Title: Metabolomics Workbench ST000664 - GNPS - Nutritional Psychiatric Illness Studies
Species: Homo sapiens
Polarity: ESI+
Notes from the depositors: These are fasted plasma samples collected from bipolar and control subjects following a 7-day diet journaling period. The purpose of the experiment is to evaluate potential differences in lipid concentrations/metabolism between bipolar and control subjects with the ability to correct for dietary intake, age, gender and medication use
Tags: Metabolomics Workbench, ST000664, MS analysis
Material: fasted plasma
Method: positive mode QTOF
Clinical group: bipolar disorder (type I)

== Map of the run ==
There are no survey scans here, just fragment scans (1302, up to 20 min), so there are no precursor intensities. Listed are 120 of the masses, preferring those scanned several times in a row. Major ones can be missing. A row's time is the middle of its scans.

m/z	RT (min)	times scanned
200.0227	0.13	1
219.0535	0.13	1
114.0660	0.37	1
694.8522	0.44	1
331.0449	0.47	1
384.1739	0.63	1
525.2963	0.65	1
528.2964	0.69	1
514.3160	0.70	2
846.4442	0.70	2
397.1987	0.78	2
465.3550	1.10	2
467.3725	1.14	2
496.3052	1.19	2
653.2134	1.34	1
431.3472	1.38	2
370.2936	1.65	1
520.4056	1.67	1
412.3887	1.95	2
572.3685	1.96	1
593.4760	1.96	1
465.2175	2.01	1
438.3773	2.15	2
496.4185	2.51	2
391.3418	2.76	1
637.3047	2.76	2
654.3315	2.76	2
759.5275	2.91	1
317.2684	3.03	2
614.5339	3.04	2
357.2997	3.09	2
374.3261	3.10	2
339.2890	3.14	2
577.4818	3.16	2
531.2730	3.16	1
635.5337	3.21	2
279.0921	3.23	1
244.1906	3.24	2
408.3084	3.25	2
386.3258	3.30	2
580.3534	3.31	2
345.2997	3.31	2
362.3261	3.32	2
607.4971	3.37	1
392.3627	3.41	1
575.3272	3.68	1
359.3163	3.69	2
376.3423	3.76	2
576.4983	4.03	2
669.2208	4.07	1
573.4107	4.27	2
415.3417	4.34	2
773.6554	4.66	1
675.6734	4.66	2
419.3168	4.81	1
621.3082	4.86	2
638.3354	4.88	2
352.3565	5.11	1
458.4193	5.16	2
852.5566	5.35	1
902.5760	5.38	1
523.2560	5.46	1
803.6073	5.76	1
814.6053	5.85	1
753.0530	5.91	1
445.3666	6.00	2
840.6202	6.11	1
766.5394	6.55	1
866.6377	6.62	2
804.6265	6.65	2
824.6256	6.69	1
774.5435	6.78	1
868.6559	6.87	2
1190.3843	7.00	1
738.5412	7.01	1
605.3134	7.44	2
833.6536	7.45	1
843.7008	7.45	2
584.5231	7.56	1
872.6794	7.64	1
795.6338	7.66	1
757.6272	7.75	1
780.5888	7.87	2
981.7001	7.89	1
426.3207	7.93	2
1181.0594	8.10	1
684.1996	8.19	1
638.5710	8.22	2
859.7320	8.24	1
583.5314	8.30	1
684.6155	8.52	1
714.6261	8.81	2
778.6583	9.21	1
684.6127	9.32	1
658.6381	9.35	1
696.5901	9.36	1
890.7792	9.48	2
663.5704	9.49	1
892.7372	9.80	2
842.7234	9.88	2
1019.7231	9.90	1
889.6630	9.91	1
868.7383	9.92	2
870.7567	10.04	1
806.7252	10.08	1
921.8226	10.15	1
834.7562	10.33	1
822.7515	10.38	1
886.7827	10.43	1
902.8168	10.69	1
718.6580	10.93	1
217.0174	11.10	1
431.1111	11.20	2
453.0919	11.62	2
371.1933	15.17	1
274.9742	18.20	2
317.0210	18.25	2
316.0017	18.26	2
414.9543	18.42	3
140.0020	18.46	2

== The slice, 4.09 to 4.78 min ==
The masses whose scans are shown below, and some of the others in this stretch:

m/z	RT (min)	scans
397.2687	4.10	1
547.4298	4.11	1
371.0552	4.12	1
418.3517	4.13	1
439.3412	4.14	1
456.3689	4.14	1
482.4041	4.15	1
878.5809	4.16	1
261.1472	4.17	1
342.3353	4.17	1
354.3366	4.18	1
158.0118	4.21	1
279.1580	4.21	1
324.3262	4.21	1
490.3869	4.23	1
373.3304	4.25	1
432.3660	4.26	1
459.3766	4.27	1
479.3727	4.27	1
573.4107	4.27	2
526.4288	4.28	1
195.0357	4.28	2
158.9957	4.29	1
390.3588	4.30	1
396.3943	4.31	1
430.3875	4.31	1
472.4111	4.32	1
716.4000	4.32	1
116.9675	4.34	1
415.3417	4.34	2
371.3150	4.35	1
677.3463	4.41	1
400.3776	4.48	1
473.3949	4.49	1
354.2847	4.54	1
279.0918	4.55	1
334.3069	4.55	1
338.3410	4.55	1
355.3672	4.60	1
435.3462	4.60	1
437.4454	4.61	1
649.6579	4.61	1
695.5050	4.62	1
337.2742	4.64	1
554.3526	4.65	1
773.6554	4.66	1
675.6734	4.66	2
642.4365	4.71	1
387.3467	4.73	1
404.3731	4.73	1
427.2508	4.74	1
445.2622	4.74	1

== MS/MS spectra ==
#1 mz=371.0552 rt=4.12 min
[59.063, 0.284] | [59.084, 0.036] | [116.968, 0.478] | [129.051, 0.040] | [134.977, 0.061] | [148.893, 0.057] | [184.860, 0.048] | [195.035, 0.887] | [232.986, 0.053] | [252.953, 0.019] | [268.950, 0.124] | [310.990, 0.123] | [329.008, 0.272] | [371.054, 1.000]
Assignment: Likely metal adduct ion. Confidence 0.78.

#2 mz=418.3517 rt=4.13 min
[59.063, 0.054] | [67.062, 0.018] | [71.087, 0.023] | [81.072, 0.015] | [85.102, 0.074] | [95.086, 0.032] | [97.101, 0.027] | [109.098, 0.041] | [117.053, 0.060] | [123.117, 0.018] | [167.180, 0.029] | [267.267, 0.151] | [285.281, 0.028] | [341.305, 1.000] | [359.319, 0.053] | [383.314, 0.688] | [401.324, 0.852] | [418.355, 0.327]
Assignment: Likely formula C23H44O5 ([M+NH4]+, ion C23H48NO5+). Confidence 0.97. Likely class: Glycerolipids.
Annotated peaks: m/z 85.102 C6H13+; m/z 267.267 C18H35O+; m/z 341.305 C21H41O3+; m/z 383.314 C23H43O4+; m/z 401.324 C23H45O5+; m/z 418.355 C23H48NO5+ precursor

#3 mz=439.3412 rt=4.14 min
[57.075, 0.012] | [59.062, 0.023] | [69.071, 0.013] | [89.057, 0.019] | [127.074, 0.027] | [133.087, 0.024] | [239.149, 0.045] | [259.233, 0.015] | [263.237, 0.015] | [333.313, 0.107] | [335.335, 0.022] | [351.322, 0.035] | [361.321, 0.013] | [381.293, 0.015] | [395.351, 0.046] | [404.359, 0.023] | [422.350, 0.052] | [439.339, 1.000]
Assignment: Ion formula probably C26H47O5+.

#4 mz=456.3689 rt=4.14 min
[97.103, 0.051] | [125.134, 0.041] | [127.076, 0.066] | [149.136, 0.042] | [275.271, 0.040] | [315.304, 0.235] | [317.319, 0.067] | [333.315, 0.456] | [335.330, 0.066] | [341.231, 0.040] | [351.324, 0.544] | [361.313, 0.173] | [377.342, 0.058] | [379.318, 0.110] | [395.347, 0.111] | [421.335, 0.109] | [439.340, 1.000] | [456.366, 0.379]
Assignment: Likely formula C26H46O5 ([M+NH4]+, ion C26H50NO5+). Confidence 0.98.
Candidates for C26H46O5 [M+NH4]+, with the chance of each: 0.46 CCCCCCCCCCCCCCCCCC=C1CC(CO)(COC(C)=O)OC1=O; 0.54 other
Annotated peaks: m/z 125.134 C9H17+; m/z 127.076 C7H11O2+; m/z 275.271 C20H35+; m/z 315.304 C23H39+; m/z 317.319 C23H41+; m/z 333.315 C23H41O+; m/z 335.330 C23H43O+; m/z 341.231 C19H33O5+; m/z 351.324 C23H43O2+; m/z 361.313 C24H41O2+; m/z 377.342 C25H45O2+; m/z 421.335 C26H45O4+; m/z 439.340 C26H47O5+; m/z 456.366 C26H50NO5+ precursor

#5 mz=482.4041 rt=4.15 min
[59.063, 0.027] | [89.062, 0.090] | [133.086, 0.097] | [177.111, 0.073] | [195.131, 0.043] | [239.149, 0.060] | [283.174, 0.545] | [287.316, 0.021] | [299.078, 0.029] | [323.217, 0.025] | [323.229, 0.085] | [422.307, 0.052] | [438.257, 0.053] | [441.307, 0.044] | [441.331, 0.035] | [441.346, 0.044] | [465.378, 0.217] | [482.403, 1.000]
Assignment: Likely formula C25H52O7 ([M+NH4]+, ion C25H56NO7+). This scan alone may not settle the call. Confidence 0.89.
Candidates for C25H52O7 [M+NH4]+, with the chance of each: 0.21 CCCCCCCCCCCCCOCCOCCOCCOCCOCCOCCO; 0.07 CCCCCCCCCCCC(C)OCCOCCOCCOCCOCCOCCO (in silico); 0.72 other
Annotated peaks: m/z 239.149 C10H23O6+; m/z 283.174 C12H27O7+; m/z 465.378 C25H53O7+; m/z 482.403 C25H56NO7+ precursor

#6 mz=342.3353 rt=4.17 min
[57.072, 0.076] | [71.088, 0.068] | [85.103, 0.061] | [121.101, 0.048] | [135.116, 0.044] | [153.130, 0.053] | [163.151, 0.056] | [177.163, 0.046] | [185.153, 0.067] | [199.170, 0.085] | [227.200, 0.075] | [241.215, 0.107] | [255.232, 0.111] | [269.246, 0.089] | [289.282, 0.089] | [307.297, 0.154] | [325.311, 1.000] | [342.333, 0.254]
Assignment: The ion is C21H44NO2+. Confidence 0.97.
Annotated peaks: m/z 121.101 C9H13+; m/z 135.116 C10H15+; m/z 177.163 C13H21+; m/z 185.153 C11H21O2+; m/z 199.170 C12H23O2+; m/z 227.200 C14H27O2+; m/z 241.215 C15H29O2+; m/z 255.232 C16H31O2+; m/z 269.246 C17H33O2+; m/z 307.297 C21H39O+; m/z 325.311 C21H41O2+; m/z 342.333 C21H44NO2+ precursor

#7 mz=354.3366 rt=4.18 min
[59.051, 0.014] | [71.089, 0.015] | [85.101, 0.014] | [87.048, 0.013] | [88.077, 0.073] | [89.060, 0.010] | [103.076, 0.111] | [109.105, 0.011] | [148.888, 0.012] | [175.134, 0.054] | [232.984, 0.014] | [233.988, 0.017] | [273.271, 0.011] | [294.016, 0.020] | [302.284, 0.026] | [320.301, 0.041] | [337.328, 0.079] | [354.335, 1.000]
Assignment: Ion formula probably C22H44NO2+. This scan alone may not settle the call.

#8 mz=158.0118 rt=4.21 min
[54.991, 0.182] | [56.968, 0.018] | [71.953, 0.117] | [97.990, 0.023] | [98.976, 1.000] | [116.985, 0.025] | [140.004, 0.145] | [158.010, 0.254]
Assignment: Likely inorganic or metal-containing ion. Confidence 0.80.

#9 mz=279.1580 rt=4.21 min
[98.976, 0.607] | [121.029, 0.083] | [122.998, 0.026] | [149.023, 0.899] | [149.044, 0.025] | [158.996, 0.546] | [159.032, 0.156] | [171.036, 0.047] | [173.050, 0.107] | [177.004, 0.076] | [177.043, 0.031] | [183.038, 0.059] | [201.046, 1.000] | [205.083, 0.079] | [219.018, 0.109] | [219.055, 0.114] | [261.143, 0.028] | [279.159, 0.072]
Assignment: Reads as calcium adduct ion (CaC10H27N2O4+). Confidence 0.73.

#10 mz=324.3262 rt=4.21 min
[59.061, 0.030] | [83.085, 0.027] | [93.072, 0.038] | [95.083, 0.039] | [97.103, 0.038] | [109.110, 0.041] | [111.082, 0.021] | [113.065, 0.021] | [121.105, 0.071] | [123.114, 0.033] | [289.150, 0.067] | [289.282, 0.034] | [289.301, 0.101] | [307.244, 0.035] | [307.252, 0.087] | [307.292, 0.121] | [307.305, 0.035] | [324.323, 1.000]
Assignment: Low-mass fragments fit 83.085 C6H11+, 59.061 C2H7N2+. No formula scored well. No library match.

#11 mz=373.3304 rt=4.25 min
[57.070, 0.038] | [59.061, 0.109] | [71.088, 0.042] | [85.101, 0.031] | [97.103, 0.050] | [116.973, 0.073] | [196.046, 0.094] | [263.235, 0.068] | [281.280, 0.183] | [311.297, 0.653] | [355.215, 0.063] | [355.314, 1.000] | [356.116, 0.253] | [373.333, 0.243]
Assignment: Ion formula probably C22H45O4+. This scan alone may not settle the call.

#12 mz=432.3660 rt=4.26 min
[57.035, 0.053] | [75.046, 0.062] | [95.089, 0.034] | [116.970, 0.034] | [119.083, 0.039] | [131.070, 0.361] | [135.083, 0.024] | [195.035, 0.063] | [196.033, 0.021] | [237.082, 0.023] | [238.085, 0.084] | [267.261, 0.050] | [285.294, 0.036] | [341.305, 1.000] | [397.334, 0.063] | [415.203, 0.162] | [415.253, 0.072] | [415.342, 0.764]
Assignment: Ion formula probably C24H50NO5+.
Annotated peaks: m/z 131.070 C6H11O3+; m/z 341.305 C21H41O3+; m/z 397.334 C24H45O4+; m/z 415.342 C24H47O5+

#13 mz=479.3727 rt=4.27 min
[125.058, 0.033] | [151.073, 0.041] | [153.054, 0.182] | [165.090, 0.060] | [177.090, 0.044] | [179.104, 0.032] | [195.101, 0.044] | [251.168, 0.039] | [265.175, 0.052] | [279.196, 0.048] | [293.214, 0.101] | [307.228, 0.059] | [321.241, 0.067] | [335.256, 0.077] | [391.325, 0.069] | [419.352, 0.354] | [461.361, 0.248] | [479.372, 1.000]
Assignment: Likely formula C29H50O5 ([M+H]+, ion C29H51O5+). Confidence 0.83.
Annotated peaks: m/z 153.054 C8H9O3+; m/z 165.090 C10H13O2+; m/z 177.090 C11H13O2+; m/z 195.101 C11H15O3+; m/z 279.196 C17H27O3+; m/z 307.228 C19H31O3+; m/z 321.241 C20H33O3+; m/z 335.256 C21H35O3+; m/z 419.352 C27H47O3+; m/z 461.361 C29H49O4+; m/z 479.372 C29H51O5+ precursor

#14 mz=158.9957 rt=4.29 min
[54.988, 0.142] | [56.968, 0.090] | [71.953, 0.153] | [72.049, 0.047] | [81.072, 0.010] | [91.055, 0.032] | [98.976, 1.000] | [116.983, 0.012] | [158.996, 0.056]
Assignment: Likely inorganic or metal-containing ion. Confidence 0.80.

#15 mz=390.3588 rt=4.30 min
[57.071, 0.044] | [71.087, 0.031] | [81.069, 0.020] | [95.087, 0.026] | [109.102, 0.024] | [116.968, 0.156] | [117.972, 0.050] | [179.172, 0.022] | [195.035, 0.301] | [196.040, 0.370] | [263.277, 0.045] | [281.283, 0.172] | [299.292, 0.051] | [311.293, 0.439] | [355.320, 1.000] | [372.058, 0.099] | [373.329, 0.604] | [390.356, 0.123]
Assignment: Likely formula C22H44O4 ([M+NH4]+, ion C22H48NO4+). Confidence 0.99.
Annotated peaks: m/z 57.071 C4H9+; m/z 281.283 C19H37O+; m/z 311.293 C20H39O2+; m/z 355.320 C22H43O3+; m/z 373.329 C22H45O4+; m/z 390.356 C22H48NO4+ precursor

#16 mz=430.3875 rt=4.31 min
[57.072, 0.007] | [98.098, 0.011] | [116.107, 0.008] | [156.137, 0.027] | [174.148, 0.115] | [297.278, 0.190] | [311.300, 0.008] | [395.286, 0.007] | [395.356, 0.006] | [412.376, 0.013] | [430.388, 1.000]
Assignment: Likely formula C25H51NO4 ([M+H]+, ion C25H52NO4+). Confidence 0.98. Likely class: Fatty Acyls.
Candidates for C25H51NO4 [M+H]+, with the chance of each: 0.17 CCCCCCCCCCCCCCCC(=O)OC(C)CN(CC(C)O)CC(C)O (in silico); 0.83 other
Annotated peaks: m/z 116.107 C6H14NO+; m/z 156.137 C9H18NO+; m/z 174.148 C9H20NO2+; m/z 297.278 C19H37O2+; m/z 412.376 C25H50NO3+; m/z 430.388 C25H52NO4+ precursor

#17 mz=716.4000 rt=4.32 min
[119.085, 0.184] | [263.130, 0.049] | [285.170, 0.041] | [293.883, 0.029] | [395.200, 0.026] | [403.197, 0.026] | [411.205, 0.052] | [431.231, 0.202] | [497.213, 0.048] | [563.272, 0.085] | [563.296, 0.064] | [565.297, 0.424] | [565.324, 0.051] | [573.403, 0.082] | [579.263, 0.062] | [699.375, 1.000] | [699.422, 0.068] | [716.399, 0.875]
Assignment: Neutral losses: NH3 to 699.375. No formula scored well. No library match.

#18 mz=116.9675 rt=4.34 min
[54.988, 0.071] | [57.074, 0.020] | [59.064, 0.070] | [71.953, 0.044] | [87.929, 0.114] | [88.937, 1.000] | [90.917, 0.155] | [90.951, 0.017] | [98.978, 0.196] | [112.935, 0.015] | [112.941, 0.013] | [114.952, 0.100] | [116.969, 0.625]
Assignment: Likely inorganic or metal-containing ion. Confidence 0.80.

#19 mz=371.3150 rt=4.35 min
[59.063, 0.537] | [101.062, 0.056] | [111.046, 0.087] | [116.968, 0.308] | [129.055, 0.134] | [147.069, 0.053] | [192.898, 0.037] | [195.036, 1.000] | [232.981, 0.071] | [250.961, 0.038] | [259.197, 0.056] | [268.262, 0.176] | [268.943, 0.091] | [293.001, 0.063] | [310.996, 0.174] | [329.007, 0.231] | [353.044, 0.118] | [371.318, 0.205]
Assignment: The ion is C22H43O4+. This scan alone may not settle the call. Some main peaks are unassigned, so the spectrum may be mixed.

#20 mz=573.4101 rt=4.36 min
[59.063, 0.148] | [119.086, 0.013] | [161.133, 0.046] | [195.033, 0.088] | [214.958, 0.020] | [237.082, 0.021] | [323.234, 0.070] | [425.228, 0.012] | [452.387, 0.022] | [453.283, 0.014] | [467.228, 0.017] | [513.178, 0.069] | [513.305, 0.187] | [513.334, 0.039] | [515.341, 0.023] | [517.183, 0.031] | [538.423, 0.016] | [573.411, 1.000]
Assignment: Low-mass fragments fit 161.133 C12H17+, 119.086 C9H11+. No formula scored well. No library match.

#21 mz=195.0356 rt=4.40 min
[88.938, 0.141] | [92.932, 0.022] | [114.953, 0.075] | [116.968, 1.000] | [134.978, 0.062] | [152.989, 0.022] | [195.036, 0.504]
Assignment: Likely inorganic or metal-containing ion. Confidence 0.80.

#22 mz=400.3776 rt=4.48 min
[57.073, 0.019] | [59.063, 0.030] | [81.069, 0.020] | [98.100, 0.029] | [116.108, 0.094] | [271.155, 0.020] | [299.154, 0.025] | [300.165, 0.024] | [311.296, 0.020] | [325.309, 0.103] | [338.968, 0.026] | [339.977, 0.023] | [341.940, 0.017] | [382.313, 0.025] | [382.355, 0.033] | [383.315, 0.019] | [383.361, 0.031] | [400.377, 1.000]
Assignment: Ion formula probably C24H50NO3+.

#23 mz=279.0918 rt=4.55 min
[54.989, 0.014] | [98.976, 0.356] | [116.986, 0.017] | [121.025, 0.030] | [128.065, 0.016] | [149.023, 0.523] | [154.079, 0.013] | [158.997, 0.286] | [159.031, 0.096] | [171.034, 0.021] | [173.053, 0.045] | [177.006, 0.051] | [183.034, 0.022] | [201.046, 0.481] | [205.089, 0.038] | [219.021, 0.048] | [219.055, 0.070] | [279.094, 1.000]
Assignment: The ion is C18H16OP+.

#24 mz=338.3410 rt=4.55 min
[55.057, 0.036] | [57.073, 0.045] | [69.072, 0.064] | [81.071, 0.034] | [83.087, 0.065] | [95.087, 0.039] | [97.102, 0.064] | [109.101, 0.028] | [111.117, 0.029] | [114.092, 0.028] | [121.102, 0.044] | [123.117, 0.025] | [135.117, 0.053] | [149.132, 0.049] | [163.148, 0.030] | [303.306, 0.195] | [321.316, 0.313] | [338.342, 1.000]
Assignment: Lipid FA 22:1 amide (C22H43NO, [M+H]+), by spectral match. Class: fatty acid amide.
Annotated peaks: m/z 81.071 C6H9+; m/z 83.087 C6H11+; m/z 95.087 C7H11+; m/z 97.102 C7H13+; m/z 109.101 C8H13+; m/z 111.117 C8H15+; m/z 114.092 C6H12NO+; m/z 121.102 C9H13+; m/z 123.117 C9H15+; m/z 135.117 C10H15+; m/z 149.132 C11H17+; m/z 163.148 C12H19+; m/z 303.306 C22H39+; m/z 321.316 C22H41O+; m/z 338.342 C22H44NO+ precursor

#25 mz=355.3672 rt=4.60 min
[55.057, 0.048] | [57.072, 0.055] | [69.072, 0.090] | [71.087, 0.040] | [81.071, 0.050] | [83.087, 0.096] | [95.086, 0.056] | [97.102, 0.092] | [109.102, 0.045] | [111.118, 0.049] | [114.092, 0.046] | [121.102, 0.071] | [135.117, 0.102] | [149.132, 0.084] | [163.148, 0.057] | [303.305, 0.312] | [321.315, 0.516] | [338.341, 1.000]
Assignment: Appears at about the same time as scan 24, and together they fit one molecule, C22H43NO, as [M+H]+ there and [M+NH4]+ here. That would make the ion C22H47N2O+.
Annotated peaks: m/z 81.071 C6H9+; m/z 83.087 C6H11+; m/z 95.086 C7H11+; m/z 97.102 C7H13+; m/z 109.102 C8H13+; m/z 111.118 C8H15+; m/z 114.092 C6H12NO+; m/z 121.102 C9H13+; m/z 135.117 C10H15+; m/z 149.132 C11H17+; m/z 163.148 C12H19+; m/z 338.341 C22H44NO+

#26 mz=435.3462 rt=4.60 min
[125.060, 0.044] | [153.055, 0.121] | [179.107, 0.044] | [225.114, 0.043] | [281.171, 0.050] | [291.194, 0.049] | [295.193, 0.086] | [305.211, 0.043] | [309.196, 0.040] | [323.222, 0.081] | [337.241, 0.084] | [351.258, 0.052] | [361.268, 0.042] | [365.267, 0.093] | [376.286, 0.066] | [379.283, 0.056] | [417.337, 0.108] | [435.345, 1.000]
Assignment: Ion formula probably C27H47O4+. Confidence 0.80.
Annotated peaks: m/z 125.060 C7H9O2+; m/z 153.055 C8H9O3+; m/z 179.107 C11H15O2+; m/z 225.114 C12H17O4+; m/z 291.194 C18H27O3+; m/z 295.193 C17H27O4+; m/z 305.211 C19H29O3+; m/z 323.222 C19H31O4+; m/z 337.241 C20H33O4+; m/z 365.267 C22H37O4+; m/z 379.283 C23H39O4+; m/z 417.337 C27H45O3+; m/z 435.345 C27H47O4+ precursor

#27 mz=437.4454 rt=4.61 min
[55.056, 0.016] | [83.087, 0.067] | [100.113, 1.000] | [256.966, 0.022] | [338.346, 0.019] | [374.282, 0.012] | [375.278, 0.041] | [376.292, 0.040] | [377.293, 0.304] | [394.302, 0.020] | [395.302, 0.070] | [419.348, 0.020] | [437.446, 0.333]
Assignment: Likely formula C28H56N2O ([M+H]+, ion C28H57N2O+). Confidence 0.95.
Annotated peaks: m/z 100.113 C6H14N+; m/z 437.446 C28H57N2O+ precursor

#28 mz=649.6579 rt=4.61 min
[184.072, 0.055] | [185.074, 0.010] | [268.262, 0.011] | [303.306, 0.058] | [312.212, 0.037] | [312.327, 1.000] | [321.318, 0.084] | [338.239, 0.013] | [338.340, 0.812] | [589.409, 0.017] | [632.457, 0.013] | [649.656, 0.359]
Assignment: Ion formula probably C42H85N2O2+. Confidence 0.62.
Annotated peaks: m/z 303.306 C22H39+; m/z 312.327 C20H42NO+; m/z 321.318 C22H41O+; m/z 338.340 C22H44NO+; m/z 649.656 C42H85N2O2+ precursor

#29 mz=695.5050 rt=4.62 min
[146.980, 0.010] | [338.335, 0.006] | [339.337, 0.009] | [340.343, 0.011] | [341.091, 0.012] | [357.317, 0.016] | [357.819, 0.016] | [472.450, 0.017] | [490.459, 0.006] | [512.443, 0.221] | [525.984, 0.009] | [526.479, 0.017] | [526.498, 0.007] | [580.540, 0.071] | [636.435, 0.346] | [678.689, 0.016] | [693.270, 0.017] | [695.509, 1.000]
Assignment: Lipid SM 32:2;O2 (C37H73N2O6P, [M+Na]+); chains and positions are not fixed. Confidence 0.94.
Annotated peaks: m/z 357.317 C25H41O+; m/z 636.435 C34H64NNaO6P+; m/z 695.509 C37H73N2NaO6P+ precursor

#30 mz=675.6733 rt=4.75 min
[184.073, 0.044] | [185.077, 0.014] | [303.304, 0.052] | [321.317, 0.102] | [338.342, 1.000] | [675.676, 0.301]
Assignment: The ion is C44H87N2O2+. Confidence 0.98.
Annotated peaks: m/z 303.304 C22H39+; m/z 321.317 C22H41O+; m/z 338.342 C22H44NO+; m/z 675.676 C44H87N2O2+ precursor

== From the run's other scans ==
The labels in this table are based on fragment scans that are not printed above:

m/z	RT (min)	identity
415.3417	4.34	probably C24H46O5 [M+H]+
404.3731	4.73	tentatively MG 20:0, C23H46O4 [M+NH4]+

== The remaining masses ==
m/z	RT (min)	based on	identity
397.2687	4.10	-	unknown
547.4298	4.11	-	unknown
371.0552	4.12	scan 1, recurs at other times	probably a metal adduct ion (perhaps background, or a peak's tail)
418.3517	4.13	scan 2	probably C23H44O5 [M+NH4]+
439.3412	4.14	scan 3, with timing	probably [M+H]+ of the molecule that gives 456.3689 (C26H46O5)
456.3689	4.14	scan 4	probably C26H46O5 [M+NH4]+
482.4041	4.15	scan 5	probably C25H52O7 [M+NH4]+
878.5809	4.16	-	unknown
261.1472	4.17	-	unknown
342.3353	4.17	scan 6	C21H44NO2+
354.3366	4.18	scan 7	tentatively C22H44NO2+
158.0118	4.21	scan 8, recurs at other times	probably an inorganic or metal-containing ion (perhaps background, or a peak's tail)
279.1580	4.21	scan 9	probably a calcium adduct ion
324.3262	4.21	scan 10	unknown
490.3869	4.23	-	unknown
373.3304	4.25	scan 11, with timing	probably [M+H]+ of the molecule that gives 390.3588 (C22H44O4)
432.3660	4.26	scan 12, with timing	probably [M+NH4]+ of the molecule that gives 415.3417 (C24H46O5)
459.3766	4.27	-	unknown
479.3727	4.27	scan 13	probably C29H50O5 [M+H]+
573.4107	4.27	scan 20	unknown
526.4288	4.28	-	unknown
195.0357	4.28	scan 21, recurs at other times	probably an inorganic or metal-containing ion (perhaps background, or a peak's tail)
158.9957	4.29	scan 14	probably an inorganic or metal-containing ion
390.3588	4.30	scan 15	probably C22H44O4 [M+NH4]+
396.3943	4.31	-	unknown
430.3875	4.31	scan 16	probably C25H51NO4 [M+H]+
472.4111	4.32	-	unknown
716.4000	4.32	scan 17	unknown
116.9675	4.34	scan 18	probably an inorganic or metal-containing ion
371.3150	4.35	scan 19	probably C22H43O4+ (the spectrum may be mixed)
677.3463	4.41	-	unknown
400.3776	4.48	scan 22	tentatively C24H50NO3+
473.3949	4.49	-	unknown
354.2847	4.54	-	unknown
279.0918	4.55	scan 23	probably C18H16OP+
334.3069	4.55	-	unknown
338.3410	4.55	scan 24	putatively FA 22:1 amide, C22H43NO [M+H]+, usually a lab contaminant
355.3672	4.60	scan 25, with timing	probably [M+NH4]+ of the molecule that gives 338.3410 (putatively FA 22:1 amide), usually a lab contaminant
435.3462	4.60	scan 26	tentatively C27H47O4+
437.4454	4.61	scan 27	probably C28H56N2O [M+H]+
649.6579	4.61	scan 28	tentatively C42H85N2O2+
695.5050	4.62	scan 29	SM 32:2;O2, C37H73N2O6P [M+Na]+
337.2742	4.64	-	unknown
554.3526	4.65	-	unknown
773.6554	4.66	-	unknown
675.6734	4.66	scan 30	C44H87N2O2+
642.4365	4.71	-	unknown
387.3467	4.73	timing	probably [M+H]+ of the molecule that gives 404.3731 (tentatively MG 20:0)
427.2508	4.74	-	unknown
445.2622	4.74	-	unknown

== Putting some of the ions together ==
- At 4.14 min, 2 masses probably come from one molecule, C26H46O5: 456.3689 [M+NH4]+ and 439.3412 [M+H]+.
- At 4.30 min, 2 masses probably come from one molecule, C22H44O4: 390.3588 [M+NH4]+ and 373.3304 [M+H]+.
- At 4.34 min, 2 masses probably come from one molecule, C24H46O5: 415.3417 [M+H]+ and 432.3660 [M+NH4]+.
- At 4.55 min, 2 masses probably come from one molecule, putatively FA 22:1 amide (C22H43NO), usually a lab contaminant: 338.3410 [M+H]+ and 355.3672 [M+NH4]+.
- At 4.73 min, 2 masses probably come from one molecule, tentatively MG 20:0 (C23H46O4): 404.3731 [M+NH4]+ and 387.3467 [M+H]+.